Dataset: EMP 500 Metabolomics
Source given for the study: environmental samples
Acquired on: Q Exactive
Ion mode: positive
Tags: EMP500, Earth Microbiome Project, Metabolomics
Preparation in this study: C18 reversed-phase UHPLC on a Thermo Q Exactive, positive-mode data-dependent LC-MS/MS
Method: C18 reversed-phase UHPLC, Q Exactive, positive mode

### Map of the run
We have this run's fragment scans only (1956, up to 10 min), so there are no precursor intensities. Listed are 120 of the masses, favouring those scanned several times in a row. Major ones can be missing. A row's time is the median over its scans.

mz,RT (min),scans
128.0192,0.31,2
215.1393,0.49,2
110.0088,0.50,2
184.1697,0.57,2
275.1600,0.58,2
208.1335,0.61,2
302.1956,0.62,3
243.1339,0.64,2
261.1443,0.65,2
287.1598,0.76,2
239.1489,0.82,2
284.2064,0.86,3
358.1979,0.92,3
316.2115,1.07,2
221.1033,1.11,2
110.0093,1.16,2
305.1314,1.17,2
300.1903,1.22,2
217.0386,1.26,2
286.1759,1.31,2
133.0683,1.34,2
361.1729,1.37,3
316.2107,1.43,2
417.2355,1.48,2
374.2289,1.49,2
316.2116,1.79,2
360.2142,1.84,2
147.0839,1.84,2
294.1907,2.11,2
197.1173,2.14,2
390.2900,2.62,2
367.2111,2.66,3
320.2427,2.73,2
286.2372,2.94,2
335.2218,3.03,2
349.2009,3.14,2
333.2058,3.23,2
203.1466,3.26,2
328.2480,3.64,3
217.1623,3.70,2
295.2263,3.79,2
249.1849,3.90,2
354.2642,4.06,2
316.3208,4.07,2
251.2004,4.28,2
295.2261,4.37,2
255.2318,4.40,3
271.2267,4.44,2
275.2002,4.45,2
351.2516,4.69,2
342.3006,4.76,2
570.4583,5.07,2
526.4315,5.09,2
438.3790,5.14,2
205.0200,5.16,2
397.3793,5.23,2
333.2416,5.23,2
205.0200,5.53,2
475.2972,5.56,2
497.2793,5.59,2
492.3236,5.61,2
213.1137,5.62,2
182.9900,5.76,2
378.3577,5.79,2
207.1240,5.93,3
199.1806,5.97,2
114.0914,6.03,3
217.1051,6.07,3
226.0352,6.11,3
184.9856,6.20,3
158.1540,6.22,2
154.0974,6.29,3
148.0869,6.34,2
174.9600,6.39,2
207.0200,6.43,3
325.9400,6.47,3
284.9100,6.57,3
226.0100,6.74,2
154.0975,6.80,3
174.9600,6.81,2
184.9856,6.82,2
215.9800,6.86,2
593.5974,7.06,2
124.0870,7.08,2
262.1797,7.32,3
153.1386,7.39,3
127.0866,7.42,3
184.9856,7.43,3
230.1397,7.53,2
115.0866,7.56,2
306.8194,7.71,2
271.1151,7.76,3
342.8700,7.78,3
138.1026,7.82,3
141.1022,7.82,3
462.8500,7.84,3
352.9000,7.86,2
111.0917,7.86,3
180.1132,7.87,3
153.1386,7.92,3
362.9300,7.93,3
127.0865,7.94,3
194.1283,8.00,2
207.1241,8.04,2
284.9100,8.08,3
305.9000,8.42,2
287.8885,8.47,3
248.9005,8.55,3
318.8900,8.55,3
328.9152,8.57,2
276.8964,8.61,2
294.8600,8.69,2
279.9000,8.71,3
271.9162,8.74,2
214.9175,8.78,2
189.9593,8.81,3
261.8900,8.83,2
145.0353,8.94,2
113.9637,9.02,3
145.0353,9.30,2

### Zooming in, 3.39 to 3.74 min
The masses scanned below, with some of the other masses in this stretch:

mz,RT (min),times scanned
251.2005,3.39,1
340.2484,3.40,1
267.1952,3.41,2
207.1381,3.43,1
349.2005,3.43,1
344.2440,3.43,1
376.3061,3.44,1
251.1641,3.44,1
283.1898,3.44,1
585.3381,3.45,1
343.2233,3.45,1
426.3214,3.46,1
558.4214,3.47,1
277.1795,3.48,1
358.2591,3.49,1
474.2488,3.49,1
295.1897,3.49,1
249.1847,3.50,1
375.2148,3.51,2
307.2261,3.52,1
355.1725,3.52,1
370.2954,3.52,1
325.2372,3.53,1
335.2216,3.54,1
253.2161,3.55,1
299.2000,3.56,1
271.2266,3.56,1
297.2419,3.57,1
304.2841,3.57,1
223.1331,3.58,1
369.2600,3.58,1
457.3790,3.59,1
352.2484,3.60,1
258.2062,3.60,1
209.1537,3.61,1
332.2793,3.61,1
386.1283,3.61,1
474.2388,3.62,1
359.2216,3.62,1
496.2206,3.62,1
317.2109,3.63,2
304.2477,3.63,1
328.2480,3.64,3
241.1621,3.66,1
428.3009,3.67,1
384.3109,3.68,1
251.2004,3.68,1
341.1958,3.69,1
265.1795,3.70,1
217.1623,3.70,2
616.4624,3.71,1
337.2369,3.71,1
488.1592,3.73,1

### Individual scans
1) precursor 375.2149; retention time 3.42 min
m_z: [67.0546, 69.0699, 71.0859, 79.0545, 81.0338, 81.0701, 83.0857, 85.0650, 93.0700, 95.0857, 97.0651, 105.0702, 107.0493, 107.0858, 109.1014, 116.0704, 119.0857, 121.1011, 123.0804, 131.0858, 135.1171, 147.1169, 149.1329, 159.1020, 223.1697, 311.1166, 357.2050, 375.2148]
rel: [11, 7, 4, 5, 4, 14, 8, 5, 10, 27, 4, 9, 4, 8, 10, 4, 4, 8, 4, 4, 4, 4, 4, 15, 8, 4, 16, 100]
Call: Ion formula probably C22H31O5+. (p = 0.86).
Annotated peaks: 67.0546 = C5H7+; 69.0699 = C5H9+; 71.0859 = C5H11+; 79.0545 = C6H7+; 81.0338 = C5H5O+; 81.0701 = C6H9+; 83.0857 = C6H11+; 85.0650 = C5H9O+; 93.0700 = C7H9+; 95.0857 = C7H11+; 97.0651 = C6H9O+; 105.0702 = C8H9+; 107.0493 = C7H7O+; 107.0858 = C8H11+; 109.1014 = C8H13+; 119.0857 = C9H11+; 121.1011 = C9H13+; 123.0804 = C8H11O+; 131.0858 = C10H11+; 135.1171 = C10H15+; 147.1169 = C11H15+; 149.1329 = C11H17+; 159.1020 = C8H15O3+; 223.1697 = C14H23O2+; 357.2050 = C22H29O4+ (loss of H2O); 375.2148 = precursor

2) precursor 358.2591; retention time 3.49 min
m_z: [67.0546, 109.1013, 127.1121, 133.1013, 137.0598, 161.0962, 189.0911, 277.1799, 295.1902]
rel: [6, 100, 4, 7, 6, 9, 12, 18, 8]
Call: Likely formula C19H32O5 ([M+NH4]+, ion C19H36NO5+). This scan alone may not settle the call. (p = 0.89).
Annotated peaks: 67.0546 = C5H7+; 109.1013 = C8H13+; 127.1121 = C8H15O+; 133.1013 = C10H13+; 137.0598 = C8H9O2+; 161.0962 = C11H13O+; 189.0911 = C12H13O2+; 277.1799 = C17H25O3+; 295.1902 = C17H27O4+
Chance of each structure for C19H32O5 [M+NH4]+: COC(=O)CCCCCCCCCCC1(OC)OC(=O)C(C)=C1C (0.31); other (0.69)

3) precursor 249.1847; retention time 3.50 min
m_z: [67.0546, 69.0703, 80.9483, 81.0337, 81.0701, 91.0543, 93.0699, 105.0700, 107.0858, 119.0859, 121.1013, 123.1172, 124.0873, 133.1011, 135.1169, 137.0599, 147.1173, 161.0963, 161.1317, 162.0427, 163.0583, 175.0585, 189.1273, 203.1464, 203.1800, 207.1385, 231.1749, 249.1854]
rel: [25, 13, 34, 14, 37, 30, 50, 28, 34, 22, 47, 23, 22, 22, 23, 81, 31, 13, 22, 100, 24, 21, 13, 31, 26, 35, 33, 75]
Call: Composition C16H25O2+; not identified further. (p = 1.00).
Annotated peaks: 67.0546 = C5H7+; 69.0703 = C5H9+; 81.0337 = C5H5O+; 81.0701 = C6H9+; 91.0543 = C7H7+; 93.0699 = C7H9+; 105.0700 = C8H9+; 107.0858 = C8H11+; 119.0859 = C9H11+; 121.1013 = C9H13+; 123.1172 = C9H15+; 133.1011 = C10H13+; 135.1169 = C10H15+; 137.0599 = C8H9O2+; 147.1173 = C11H15+; 161.0963 = C11H13O+ (loss of C5H12O); 161.1317 = C12H17+ (loss of C4H8O2); 189.1273 = C13H17O+ (loss of C3H8O); 203.1800 = C15H23+ (loss of CH2O2); 207.1385 = C13H19O2+ (loss of C3H6); 231.1749 = C16H23O+ (loss of H2O); 249.1854 = precursor

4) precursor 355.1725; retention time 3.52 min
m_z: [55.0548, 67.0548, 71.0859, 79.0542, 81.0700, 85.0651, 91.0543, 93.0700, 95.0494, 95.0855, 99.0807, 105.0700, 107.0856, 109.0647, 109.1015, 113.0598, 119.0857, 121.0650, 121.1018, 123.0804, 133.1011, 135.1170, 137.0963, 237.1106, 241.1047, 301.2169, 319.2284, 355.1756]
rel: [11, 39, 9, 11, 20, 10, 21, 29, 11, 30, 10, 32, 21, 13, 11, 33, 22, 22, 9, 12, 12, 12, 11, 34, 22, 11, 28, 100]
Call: Likely formula C16H28O7 ([M+Na]+, ion C16H28NaO7+). This scan alone may not settle the call. (p = 0.91).
Annotated peaks: 55.0548 = C4H7+; 67.0548 = C5H7+; 71.0859 = C5H11+; 79.0542 = C6H7+; 81.0700 = C6H9+; 85.0651 = C5H9O+; 91.0543 = C7H7+; 93.0700 = C7H9+; 95.0494 = C6H7O+; 95.0855 = C7H11+; 99.0807 = C6H11O+; 105.0700 = C8H9+; 107.0856 = C8H11+; 109.0647 = C7H9O+; 109.1015 = C8H13+; 113.0598 = C6H9O2+; 119.0857 = C9H11+; 121.0650 = C8H9O+; 121.1018 = C9H13+; 123.0804 = C8H11O+; 133.1011 = C10H13+; 135.1170 = C10H15+; 137.0963 = C9H13O+; 237.1106 = C11H18NaO4+; 241.1047 = C10H18NaO5+; 355.1756 = precursor
Chance of each structure for C16H28O7 [M+Na]+: COC(=O)C(OC(=O)C(OC(=O)C(O)C(C)C)C(C)C)C(C)C (0.08); CCCCC(O)C(=O)OC(=O)C(CCC)OC(=O)C(O)C(C)C (0.03); other (0.89)

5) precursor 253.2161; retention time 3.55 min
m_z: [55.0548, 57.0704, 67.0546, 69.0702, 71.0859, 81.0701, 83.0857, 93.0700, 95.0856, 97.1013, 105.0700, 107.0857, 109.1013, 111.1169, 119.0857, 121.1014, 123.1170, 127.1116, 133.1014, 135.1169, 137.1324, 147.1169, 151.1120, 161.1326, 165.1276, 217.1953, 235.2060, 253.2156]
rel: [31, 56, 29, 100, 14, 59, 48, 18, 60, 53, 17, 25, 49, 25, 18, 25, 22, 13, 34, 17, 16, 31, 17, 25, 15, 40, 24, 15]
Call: Level 3: related to FA 18:2, with -C2H4 (-28.0313 Da). Formula C16H28O2, [M+H]+. Most simply C2H4 fewer (chain two carbons shorter), position undetermined. The formula is firmer than the structure.
Annotated peaks: 55.0548 = C4H7+; 57.0704 = C4H9+; 67.0546 = C5H7+; 69.0702 = C5H9+; 71.0859 = C5H11+; 81.0701 = C6H9+; 83.0857 = C6H11+; 93.0700 = C7H9+; 95.0856 = C7H11+; 97.1013 = C7H13+; 105.0700 = C8H9+; 107.0857 = C8H11+; 109.1013 = C8H13+; 111.1169 = C8H15+; 119.0857 = C9H11+; 121.1014 = C9H13+; 123.1170 = C9H15+; 133.1014 = C10H13+; 135.1169 = C10H15+; 137.1324 = C10H17+; 151.1120 = C10H15O+; 165.1276 = C11H17O+ (loss of C5H12O); 217.1953 = C16H25+ (loss of 2 H2O); 235.2060 = C16H27O+ (loss of H2O); 253.2156 = precursor

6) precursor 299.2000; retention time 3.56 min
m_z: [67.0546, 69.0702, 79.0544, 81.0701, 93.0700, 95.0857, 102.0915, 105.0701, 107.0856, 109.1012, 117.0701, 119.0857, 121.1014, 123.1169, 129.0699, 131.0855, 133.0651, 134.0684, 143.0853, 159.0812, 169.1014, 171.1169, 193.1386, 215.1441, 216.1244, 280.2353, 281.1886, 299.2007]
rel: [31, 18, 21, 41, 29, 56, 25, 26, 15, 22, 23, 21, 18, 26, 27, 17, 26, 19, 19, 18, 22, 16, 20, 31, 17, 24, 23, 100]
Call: Composition C20H27O2+; not identified further. (p = 1.00).
Annotated peaks: 67.0546 = C5H7+; 69.0702 = C5H9+; 79.0544 = C6H7+; 81.0701 = C6H9+; 93.0700 = C7H9+; 95.0857 = C7H11+; 105.0701 = C8H9+; 107.0856 = C8H11+; 109.1012 = C8H13+; 117.0701 = C9H9+; 119.0857 = C9H11+; 121.1014 = C9H13+; 123.1169 = C9H15+; 129.0699 = C10H9+; 131.0855 = C10H11+; 133.0651 = C9H9O+; 143.0853 = C11H11+; 159.0812 = C11H11O+; 169.1014 = C13H13+; 171.1169 = C13H15+; 215.1441 = C15H19O+ (loss of C5H8O); 281.1886 = C20H25O+ (loss of H2O); 299.2007 = precursor

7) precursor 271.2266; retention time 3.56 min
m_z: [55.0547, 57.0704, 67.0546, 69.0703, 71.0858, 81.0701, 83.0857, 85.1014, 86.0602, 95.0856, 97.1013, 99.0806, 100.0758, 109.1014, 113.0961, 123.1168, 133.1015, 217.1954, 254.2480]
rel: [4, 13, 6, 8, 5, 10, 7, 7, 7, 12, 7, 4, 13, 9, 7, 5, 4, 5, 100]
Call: Composition C16H31O3+; not identified further. Some main peaks are unassigned, so the spectrum may be mixed.

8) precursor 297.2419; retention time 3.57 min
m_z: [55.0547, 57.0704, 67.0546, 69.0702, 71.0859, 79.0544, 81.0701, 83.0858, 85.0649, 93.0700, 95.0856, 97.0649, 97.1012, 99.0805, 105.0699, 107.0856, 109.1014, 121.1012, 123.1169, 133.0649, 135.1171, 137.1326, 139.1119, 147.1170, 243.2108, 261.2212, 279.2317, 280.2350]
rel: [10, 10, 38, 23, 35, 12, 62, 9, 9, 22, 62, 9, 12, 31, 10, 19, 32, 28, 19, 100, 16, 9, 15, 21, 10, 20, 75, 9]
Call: Composition C18H33O3+; not identified further. (p = 1.00).
Annotated peaks: 55.0547 = C4H7+; 57.0704 = C4H9+; 67.0546 = C5H7+; 69.0702 = C5H9+; 71.0859 = C5H11+; 79.0544 = C6H7+; 81.0701 = C6H9+; 83.0858 = C6H11+; 85.0649 = C5H9O+; 93.0700 = C7H9+; 95.0856 = C7H11+; 97.0649 = C6H9O+; 97.1012 = C7H13+; 99.0805 = C6H11O+; 105.0699 = C8H9+; 107.0856 = C8H11+; 109.1014 = C8H13+; 121.1012 = C9H13+; 123.1169 = C9H15+; 133.0649 = C9H9O+; 135.1171 = C10H15+; 137.1326 = C10H17+; 139.1119 = C9H15O+; 147.1170 = C11H15+; 243.2108 = C18H27+ (loss of 3 H2O); 261.2212 = C18H29O+ (loss of 2 H2O); 279.2317 = C18H31O2+ (loss of H2O)

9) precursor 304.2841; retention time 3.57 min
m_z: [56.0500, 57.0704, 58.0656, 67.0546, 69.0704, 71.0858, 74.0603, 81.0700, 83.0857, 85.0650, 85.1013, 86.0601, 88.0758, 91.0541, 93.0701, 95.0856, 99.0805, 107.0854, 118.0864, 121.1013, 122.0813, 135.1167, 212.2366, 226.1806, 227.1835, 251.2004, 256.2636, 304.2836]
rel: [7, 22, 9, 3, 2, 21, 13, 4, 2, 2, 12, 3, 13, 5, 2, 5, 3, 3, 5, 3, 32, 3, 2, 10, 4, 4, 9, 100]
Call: Likely formula C17H37NO3 ([M+H]+, ion C17H38NO3+). (p = 0.79). Likely class: Organonitrogen compounds.
Annotated peaks: 56.0500 = C3H6N+; 57.0704 = C4H9+; 58.0656 = C3H8N+; 67.0546 = C5H7+; 69.0704 = C5H9+; 71.0858 = C5H11+; 74.0603 = C3H8NO+; 81.0700 = C6H9+; 83.0857 = C6H11+; 85.0650 = C5H9O+; 85.1013 = C6H13+; 86.0601 = C4H8NO+; 88.0758 = C4H10NO+; 91.0541 = C7H7+; 93.0701 = C7H9+; 95.0856 = C7H11+; 99.0805 = C6H11O+; 107.0854 = C8H11+; 118.0864 = C5H12NO2+; 121.1013 = C9H13+; 122.0813 = C4H12NO3+; 135.1167 = C10H15+; 212.2366 = C14H30N+ (loss of C3H8O3); 256.2636 = C16H34NO+ (loss of CH4O2); 304.2836 = precursor
Chance of each structure for C17H37NO3 [M+H]+: N,N-bis(2-hydroxyethyl)tridecan-1-amine oxide, CCCCCCCCCCCCC[N+]([O-])(CCO)CCO (0.49); other (0.51)

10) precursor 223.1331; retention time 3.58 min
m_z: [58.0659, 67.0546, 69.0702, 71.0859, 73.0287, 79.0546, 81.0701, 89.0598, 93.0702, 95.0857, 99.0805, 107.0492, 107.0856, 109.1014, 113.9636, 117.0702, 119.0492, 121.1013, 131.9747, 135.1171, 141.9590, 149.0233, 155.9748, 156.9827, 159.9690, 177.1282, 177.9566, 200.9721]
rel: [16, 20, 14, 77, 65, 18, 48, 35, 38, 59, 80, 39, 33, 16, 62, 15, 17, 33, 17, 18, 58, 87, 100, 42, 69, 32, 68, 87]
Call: Ion formula probably C13H19O3+. (p = 0.88).
Annotated peaks: 67.0546 = C5H7+; 69.0702 = C5H9+; 71.0859 = C5H11+; 73.0287 = C3H5O2+; 79.0546 = C6H7+; 81.0701 = C6H9+; 93.0702 = C7H9+; 95.0857 = C7H11+; 99.0805 = C6H11O+; 107.0492 = C7H7O+; 107.0856 = C8H11+; 109.1014 = C8H13+; 117.0702 = C9H9+; 119.0492 = C8H7O+; 121.1013 = C9H13+; 135.1171 = C10H15+ (loss of C3H4O3); 177.1282 = C12H17O+ (loss of CH2O2)

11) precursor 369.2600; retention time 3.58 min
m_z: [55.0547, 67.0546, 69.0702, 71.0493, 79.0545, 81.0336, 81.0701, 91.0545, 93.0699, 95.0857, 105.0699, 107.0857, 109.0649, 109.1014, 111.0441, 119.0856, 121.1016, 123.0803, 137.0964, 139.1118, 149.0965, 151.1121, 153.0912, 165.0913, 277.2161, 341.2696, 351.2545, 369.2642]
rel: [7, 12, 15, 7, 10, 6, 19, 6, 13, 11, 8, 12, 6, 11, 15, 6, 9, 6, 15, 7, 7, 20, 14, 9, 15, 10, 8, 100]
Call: By mass alone: 121.1016 C9H13+, 119.0856 C9H11+, 109.1014 C8H13+, 107.0857 C8H11+, 105.0699 C8H9+, 95.0857 C7H11+, 93.0699 C7H9+, 91.0545 C7H7+, 81.0701 C6H9+, 79.0545 C6H7+, 69.0702 C5H9+, 67.0546 C5H7+, 55.0547 C4H7+. Often a marker: 91.0545 (benzyl or tropylium); isomers are possible.

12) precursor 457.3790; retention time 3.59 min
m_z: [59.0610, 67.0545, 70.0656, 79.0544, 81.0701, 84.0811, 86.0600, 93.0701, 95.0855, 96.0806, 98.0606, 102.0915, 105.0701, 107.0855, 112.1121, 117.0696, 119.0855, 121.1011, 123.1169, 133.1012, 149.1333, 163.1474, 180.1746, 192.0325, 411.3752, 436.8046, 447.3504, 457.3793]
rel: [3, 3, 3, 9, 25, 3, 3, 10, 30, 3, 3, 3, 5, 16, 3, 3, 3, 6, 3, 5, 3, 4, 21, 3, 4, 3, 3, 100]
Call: Likely formula C29H48N2O2 ([M+H]+, ion C29H49N2O2+). (p = 0.77).
Annotated peaks: 59.0610 = C2H7N2+; 67.0545 = C5H7+; 70.0656 = C4H8N+; 79.0544 = C6H7+; 81.0701 = C6H9+; 84.0811 = C5H10N+; 86.0600 = C4H8NO+; 93.0701 = C7H9+; 95.0855 = C7H11+; 96.0806 = C6H10N+; 98.0606 = C5H8NO+; 102.0915 = C5H12NO+; 105.0701 = C8H9+; 107.0855 = C8H11+; 112.1121 = C7H14N+; 117.0696 = C9H9+; 119.0855 = C9H11+; 121.1011 = C9H13+; 123.1169 = C9H15+; 133.1012 = C10H13+; 149.1333 = C11H17+; 163.1474 = C12H19+; 180.1746 = C12H22N+; 411.3752 = C28H47N2+ (loss of CH2O2); 457.3793 = precursor

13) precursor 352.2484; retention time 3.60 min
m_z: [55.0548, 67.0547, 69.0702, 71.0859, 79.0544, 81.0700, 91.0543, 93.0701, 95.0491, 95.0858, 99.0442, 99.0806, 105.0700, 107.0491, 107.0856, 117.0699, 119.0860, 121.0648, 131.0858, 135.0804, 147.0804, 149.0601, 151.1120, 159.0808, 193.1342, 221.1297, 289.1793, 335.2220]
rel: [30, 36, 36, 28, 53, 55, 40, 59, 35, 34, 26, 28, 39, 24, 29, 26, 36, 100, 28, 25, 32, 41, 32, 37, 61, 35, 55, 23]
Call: Likely formula C20H30O4 ([M+NH4]+, ion C20H34NO4+). (p = 0.89).
Annotated peaks: 55.0548 = C4H7+; 67.0547 = C5H7+; 69.0702 = C5H9+; 71.0859 = C5H11+; 79.0544 = C6H7+; 81.0700 = C6H9+; 91.0543 = C7H7+; 93.0701 = C7H9+; 95.0491 = C6H7O+; 95.0858 = C7H11+; 99.0442 = C5H7O2+; 99.0806 = C6H11O+; 105.0700 = C8H9+; 107.0491 = C7H7O+; 107.0856 = C8H11+; 117.0699 = C9H9+; 119.0860 = C9H11+; 121.0648 = C8H9O+; 131.0858 = C10H11+; 135.0804 = C9H11O+; 147.0804 = C10H11O+; 149.0601 = C9H9O2+; 151.1120 = C10H15O+; 159.0808 = C11H11O+; 289.1793 = C18H25O3+; 335.2220 = C20H31O4+ (loss of NH3)

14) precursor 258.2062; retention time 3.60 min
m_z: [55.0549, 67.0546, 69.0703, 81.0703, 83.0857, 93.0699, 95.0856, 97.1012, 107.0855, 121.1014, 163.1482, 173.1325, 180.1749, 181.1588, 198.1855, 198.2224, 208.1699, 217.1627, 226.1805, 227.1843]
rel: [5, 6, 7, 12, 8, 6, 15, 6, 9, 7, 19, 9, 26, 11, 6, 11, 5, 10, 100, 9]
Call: Likely formula C14H27NO3 ([M+H]+, ion C14H28NO3+). (p = 0.96). Likely class: Fatty Acyls.
Annotated peaks: 55.0549 = C4H7+; 67.0546 = C5H7+; 69.0703 = C5H9+; 81.0703 = C6H9+; 83.0857 = C6H11+; 93.0699 = C7H9+; 95.0856 = C7H11+; 97.1012 = C7H13+; 107.0855 = C8H11+; 121.1014 = C9H13+; 163.1482 = C12H19+; 173.1325 = C13H17+; 180.1749 = C12H22N+ (loss of C2H6O3); 181.1588 = C12H21O+ (loss of C2H7NO2); 198.1855 = C12H24NO+ (loss of C2H4O2); 208.1699 = C13H22NO+; 226.1805 = C13H24NO2+ (loss of CH4O)
Chance of each structure for C14H27NO3 [M+H]+: COC(=O)CCCCCCCCCCCC(N)=O (in silico) (0.09); 14-amino-14-oxotetradecanoic acid, NC(=O)CCCCCCCCCCCCC(=O)O (in silico) (0.03); other (0.88)

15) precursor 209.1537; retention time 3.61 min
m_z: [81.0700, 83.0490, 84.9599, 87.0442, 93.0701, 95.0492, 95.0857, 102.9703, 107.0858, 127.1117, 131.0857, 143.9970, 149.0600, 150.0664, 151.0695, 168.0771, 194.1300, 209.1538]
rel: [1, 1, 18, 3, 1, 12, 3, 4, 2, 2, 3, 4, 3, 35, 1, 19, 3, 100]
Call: Ion formula probably C13H21O2+.

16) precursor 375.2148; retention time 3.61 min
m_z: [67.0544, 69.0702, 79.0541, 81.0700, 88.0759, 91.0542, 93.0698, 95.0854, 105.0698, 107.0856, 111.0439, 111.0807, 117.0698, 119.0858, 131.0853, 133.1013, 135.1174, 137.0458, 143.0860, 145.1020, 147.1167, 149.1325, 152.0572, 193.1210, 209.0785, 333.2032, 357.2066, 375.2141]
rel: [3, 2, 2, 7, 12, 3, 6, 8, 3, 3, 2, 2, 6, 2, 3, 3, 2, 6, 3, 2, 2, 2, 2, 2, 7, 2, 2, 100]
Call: Losses from the precursor: C2H2O to 333.2032. By mass alone: 149.1325 C11H17+, 147.1167 C11H15+, 145.1020 C11H13+, 143.0860 C11H11+, 135.1174 C10H15+, 133.1013 C10H13+, 131.0853 C10H11+, 119.0858 C9H11+, 117.0698 C9H9+, 107.0856 C8H11+, 105.0698 C8H9+, 95.0854 C7H11+, 93.0698 C7H9+, 91.0542 C7H7+, 88.0759 C4H10NO+, 81.0700 C6H9+, 79.0541 C6H7+, 69.0702 C5H9+, 67.0544 C5H7+. Often a marker: 91.0542 (benzyl or tropylium); isomers are possible.

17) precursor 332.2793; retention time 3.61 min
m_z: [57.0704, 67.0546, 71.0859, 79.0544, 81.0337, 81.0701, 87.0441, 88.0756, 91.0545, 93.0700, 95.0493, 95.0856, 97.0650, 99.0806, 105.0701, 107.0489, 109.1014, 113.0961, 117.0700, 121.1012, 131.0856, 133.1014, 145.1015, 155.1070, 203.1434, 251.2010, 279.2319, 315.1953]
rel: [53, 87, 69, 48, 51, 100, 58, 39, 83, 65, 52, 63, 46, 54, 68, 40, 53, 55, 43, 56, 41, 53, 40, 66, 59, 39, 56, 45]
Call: Composition C18H38NO4+; not identified further. (p = 0.97). Likely class: Fatty Acyls. This scan alone may not settle the call.
Annotated peaks: 57.0704 = C4H9+; 67.0546 = C5H7+; 71.0859 = C5H11+; 79.0544 = C6H7+; 81.0337 = C5H5O+; 81.0701 = C6H9+; 87.0441 = C4H7O2+; 91.0545 = C7H7+; 93.0700 = C7H9+; 95.0493 = C6H7O+; 95.0856 = C7H11+; 97.0650 = C6H9O+; 99.0806 = C6H11O+; 105.0701 = C8H9+; 107.0489 = C7H7O+; 109.1014 = C8H13+; 113.0961 = C7H13O+; 117.0700 = C9H9+; 121.1012 = C9H13+; 131.0856 = C10H11+; 133.1014 = C10H13+; 145.1015 = C11H13+; 155.1070 = C9H15O2+; 251.2010 = C16H27O2+; 279.2319 = C18H31O2+ (loss of 2 H2O + NH3)

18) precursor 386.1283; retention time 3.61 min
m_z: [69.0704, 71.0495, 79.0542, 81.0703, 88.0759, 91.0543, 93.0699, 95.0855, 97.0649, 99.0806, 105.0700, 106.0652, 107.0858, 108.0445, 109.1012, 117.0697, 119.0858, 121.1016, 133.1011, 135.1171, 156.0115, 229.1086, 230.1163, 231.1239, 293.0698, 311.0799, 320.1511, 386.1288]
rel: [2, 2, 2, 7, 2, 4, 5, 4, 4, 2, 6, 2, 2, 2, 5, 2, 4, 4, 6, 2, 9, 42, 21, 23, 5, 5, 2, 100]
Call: Likely formula C18H19N5O3S ([M+H]+, ion C18H20N5O3S+). (p = 0.91).
Annotated peaks: 69.0704 = C5H9+; 71.0495 = C4H7O+; 79.0542 = C6H7+; 81.0703 = C6H9+; 88.0759 = C4H10NO+; 91.0543 = C7H7+; 93.0699 = C7H9+; 95.0855 = C7H11+; 97.0649 = C6H9O+; 99.0806 = C6H11O+; 105.0700 = C8H9+; 106.0652 = C7H8N+; 107.0858 = C8H11+; 108.0445 = C6H6NO+; 109.1012 = C8H13+; 117.0697 = C9H9+; 119.0858 = C9H11+; 121.1016 = C9H13+; 133.1011 = C10H13+; 135.1171 = C10H15+; 156.0115 = C6H6NO2S+; 229.1086 = C12H13N4O+; 230.1163 = C12H14N4O+•; 231.1239 = C12H15N4O+; 293.0698 = C12H13N4O3S+ (loss of C6H7N); 320.1511 = C18H18N5O+ (loss of H2O2S); 386.1288 = precursor

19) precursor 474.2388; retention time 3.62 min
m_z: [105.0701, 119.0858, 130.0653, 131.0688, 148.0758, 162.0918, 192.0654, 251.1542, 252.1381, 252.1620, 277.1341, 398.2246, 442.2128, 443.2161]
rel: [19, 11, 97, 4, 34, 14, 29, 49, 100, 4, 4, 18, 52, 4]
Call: Likely formula C28H31N3O4 ([M+H]+, ion C28H32N3O4+). (p = 0.75).
Annotated peaks: 105.0701 = C8H9+; 119.0858 = C9H11+; 130.0653 = C9H8N+; 148.0758 = C9H10NO+; 162.0918 = C10H12NO+; 192.0654 = C10H10NO3+; 251.1542 = C17H19N2+; 252.1381 = C17H18NO+; 277.1341 = C18H17N2O+; 442.2128 = C27H28N3O3+ (loss of CH4O)
Chance of each structure for C28H31N3O4 [M+H]+: COC(=O)NCCc1ccccc1C(=O)NCCc1ccccc1C(=O)NCCc1ccccc1 (0.43); other (0.57)

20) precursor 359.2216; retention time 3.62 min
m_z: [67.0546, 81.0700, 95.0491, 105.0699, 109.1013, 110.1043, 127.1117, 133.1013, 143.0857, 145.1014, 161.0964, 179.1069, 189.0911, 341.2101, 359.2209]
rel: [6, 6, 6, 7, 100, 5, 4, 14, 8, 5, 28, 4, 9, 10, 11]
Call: Composition C22H31O4+; not identified further. (p = 1.00).
Annotated peaks: 67.0546 = C5H7+; 81.0700 = C6H9+; 95.0491 = C6H7O+; 105.0699 = C8H9+; 109.1013 = C8H13+; 127.1117 = C8H15O+; 133.1013 = C10H13+; 143.0857 = C11H11+; 145.1014 = C11H13+; 161.0964 = C11H13O+; 179.1069 = C11H15O2+; 189.0911 = C12H13O2+; 341.2101 = C22H29O3+ (loss of H2O); 359.2209 = precursor

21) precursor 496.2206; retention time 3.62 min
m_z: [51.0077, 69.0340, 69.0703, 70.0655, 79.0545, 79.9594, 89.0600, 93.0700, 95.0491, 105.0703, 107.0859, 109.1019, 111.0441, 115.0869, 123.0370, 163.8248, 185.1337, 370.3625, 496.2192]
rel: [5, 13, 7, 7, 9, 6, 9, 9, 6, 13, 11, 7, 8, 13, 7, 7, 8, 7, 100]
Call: Comes out with scan 19, and together they fit one molecule, C28H31N3O4, as [M+H]+ there and [M+Na]+ here. That would make the ion C28H31N3NaO4+.
Annotated peaks: 69.0340 = C4H5O+; 69.0703 = C5H9+; 70.0655 = C4H8N+; 79.0545 = C6H7+; 93.0700 = C7H9+; 95.0491 = C6H7O+; 105.0703 = C8H9+; 107.0859 = C8H11+; 109.1019 = C8H13+; 111.0441 = C6H7O2+; 115.0869 = C5H11N2O+; 185.1337 = C14H17+; 496.2192 = precursor

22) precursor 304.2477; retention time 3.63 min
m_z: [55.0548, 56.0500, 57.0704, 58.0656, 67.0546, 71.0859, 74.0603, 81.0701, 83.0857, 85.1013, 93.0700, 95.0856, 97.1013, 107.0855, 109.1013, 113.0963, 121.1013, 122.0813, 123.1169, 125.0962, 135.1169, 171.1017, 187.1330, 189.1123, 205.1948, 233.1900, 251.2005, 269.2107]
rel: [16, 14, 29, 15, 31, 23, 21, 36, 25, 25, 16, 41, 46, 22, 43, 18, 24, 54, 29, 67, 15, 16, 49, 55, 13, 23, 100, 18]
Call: Composition C16H34NO4+; not identified further. (p = 0.99).
Annotated peaks: 55.0548 = C4H7+; 57.0704 = C4H9+; 67.0546 = C5H7+; 71.0859 = C5H11+; 81.0701 = C6H9+; 83.0857 = C6H11+; 85.1013 = C6H13+; 93.0700 = C7H9+; 95.0856 = C7H11+; 97.1013 = C7H13+; 107.0855 = C8H11+; 109.1013 = C8H13+; 113.0963 = C7H13O+; 121.1013 = C9H13+; 123.1169 = C9H15+; 125.0962 = C8H13O+; 135.1169 = C10H15+; 187.1330 = C10H19O3+; 189.1123 = C9H17O4+; 205.1948 = C15H25+; 233.1900 = C16H25O+; 251.2005 = C16H27O2+ (loss of 2 H2O + NH3); 269.2107 = C16H29O3+ (loss of H2O + NH3)

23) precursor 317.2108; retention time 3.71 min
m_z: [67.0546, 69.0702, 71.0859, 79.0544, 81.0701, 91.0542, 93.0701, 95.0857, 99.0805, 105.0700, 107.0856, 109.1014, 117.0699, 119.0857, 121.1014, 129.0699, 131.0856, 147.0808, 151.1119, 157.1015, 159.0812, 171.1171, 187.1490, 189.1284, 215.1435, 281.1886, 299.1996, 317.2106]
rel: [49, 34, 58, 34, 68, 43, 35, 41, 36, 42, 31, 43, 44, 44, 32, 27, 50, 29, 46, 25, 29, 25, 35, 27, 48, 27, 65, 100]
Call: Ion formula probably C18H30NaO3+. This ion alone may not settle the call. (p = 0.87).
Annotated peaks: 67.0546 = C5H7+; 69.0702 = C5H9+; 71.0859 = C5H11+; 79.0544 = C6H7+; 81.0701 = C6H9+; 91.0542 = C7H7+; 93.0701 = C7H9+; 95.0857 = C7H11+; 99.0805 = C6H11O+; 105.0700 = C8H9+; 107.0856 = C8H11+; 109.1014 = C8H13+; 117.0699 = C9H9+; 119.0857 = C9H11+; 121.1014 = C9H13+; 129.0699 = C10H9+; 131.0856 = C10H11+; 147.0808 = C10H11O+; 151.1119 = C10H15O+; 157.1015 = C12H13+; 159.0812 = C11H11O+; 171.1171 = C13H15+; 187.1490 = C14H19+; 189.1284 = C13H17O+; 215.1435 = C15H19O+; 299.1996 = C18H28NaO2+ (loss of H2O); 317.2106 = precursor

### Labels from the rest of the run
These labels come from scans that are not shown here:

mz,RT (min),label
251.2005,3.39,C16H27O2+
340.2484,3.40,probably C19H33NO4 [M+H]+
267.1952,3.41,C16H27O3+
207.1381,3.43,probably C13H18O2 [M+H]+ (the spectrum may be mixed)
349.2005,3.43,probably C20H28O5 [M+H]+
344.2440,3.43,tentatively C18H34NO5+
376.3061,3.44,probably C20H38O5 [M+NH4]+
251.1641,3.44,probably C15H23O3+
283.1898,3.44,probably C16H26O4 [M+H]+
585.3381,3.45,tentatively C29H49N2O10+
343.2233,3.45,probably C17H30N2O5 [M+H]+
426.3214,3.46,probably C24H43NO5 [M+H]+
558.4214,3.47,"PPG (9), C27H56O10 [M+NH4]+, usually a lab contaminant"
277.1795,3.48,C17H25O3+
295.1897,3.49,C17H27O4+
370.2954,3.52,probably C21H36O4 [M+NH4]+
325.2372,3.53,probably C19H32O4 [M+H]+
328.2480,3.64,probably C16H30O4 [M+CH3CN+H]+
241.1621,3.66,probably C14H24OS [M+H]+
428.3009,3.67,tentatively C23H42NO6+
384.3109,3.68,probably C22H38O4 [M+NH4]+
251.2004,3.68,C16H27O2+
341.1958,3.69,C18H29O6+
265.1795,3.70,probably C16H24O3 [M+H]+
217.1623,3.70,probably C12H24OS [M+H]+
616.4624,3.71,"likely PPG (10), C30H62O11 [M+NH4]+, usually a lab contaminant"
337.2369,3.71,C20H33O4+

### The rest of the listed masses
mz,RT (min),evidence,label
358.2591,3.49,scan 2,probably C19H32O5 [M+NH4]+
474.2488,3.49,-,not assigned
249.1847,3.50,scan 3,C16H25O2+
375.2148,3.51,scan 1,tentatively C22H31O5+
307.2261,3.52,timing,probably [M+H-H2O]+ of the molecule that gives 325.2372 (C19H32O4)
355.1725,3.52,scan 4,probably C16H28O7 [M+Na]+
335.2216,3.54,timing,probably [M+H]+ of the molecule that gives 352.2484 (C20H30O4)
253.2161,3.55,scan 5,probably C16H28O2 [M+H]+
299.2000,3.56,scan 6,C20H27O2+
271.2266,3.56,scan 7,probably C16H31O3+ (the spectrum may be mixed)
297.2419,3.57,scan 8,C18H33O3+
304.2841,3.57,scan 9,probably C17H37NO3 [M+H]+
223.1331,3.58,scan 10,tentatively C13H19O3+
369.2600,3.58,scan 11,not assigned
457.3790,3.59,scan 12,probably C29H48N2O2 [M+H]+
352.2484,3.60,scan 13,probably C20H30O4 [M+NH4]+
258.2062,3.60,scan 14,probably C14H27NO3 [M+H]+
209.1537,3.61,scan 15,tentatively C13H21O2+
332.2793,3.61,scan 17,probably C18H38NO4+
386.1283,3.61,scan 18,probably C18H19N5O3S [M+H]+
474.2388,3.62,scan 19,probably C28H31N3O4 [M+H]+
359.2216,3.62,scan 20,C22H31O4+
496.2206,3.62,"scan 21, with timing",probably [M+Na]+ of the molecule that gives 474.2388 (C28H31N3O4)
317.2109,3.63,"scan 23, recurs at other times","tentatively C18H30NaO3+ (perhaps background, or a peak's tail)"
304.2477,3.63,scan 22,C16H34NO4+
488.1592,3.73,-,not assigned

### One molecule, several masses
- At 3.53 min, 2 masses probably come from one molecule, C19H32O4: 325.2372 [M+H]+ and 307.2261 [M+H-H2O]+.
- At 3.60 min, 2 masses probably come from one molecule, C20H30O4: 352.2484 [M+NH4]+ and 335.2216 [M+H]+.
- At 3.62 min, 2 masses probably come from one molecule, C28H31N3O4: 474.2388 [M+H]+ and 496.2206 [M+Na]+.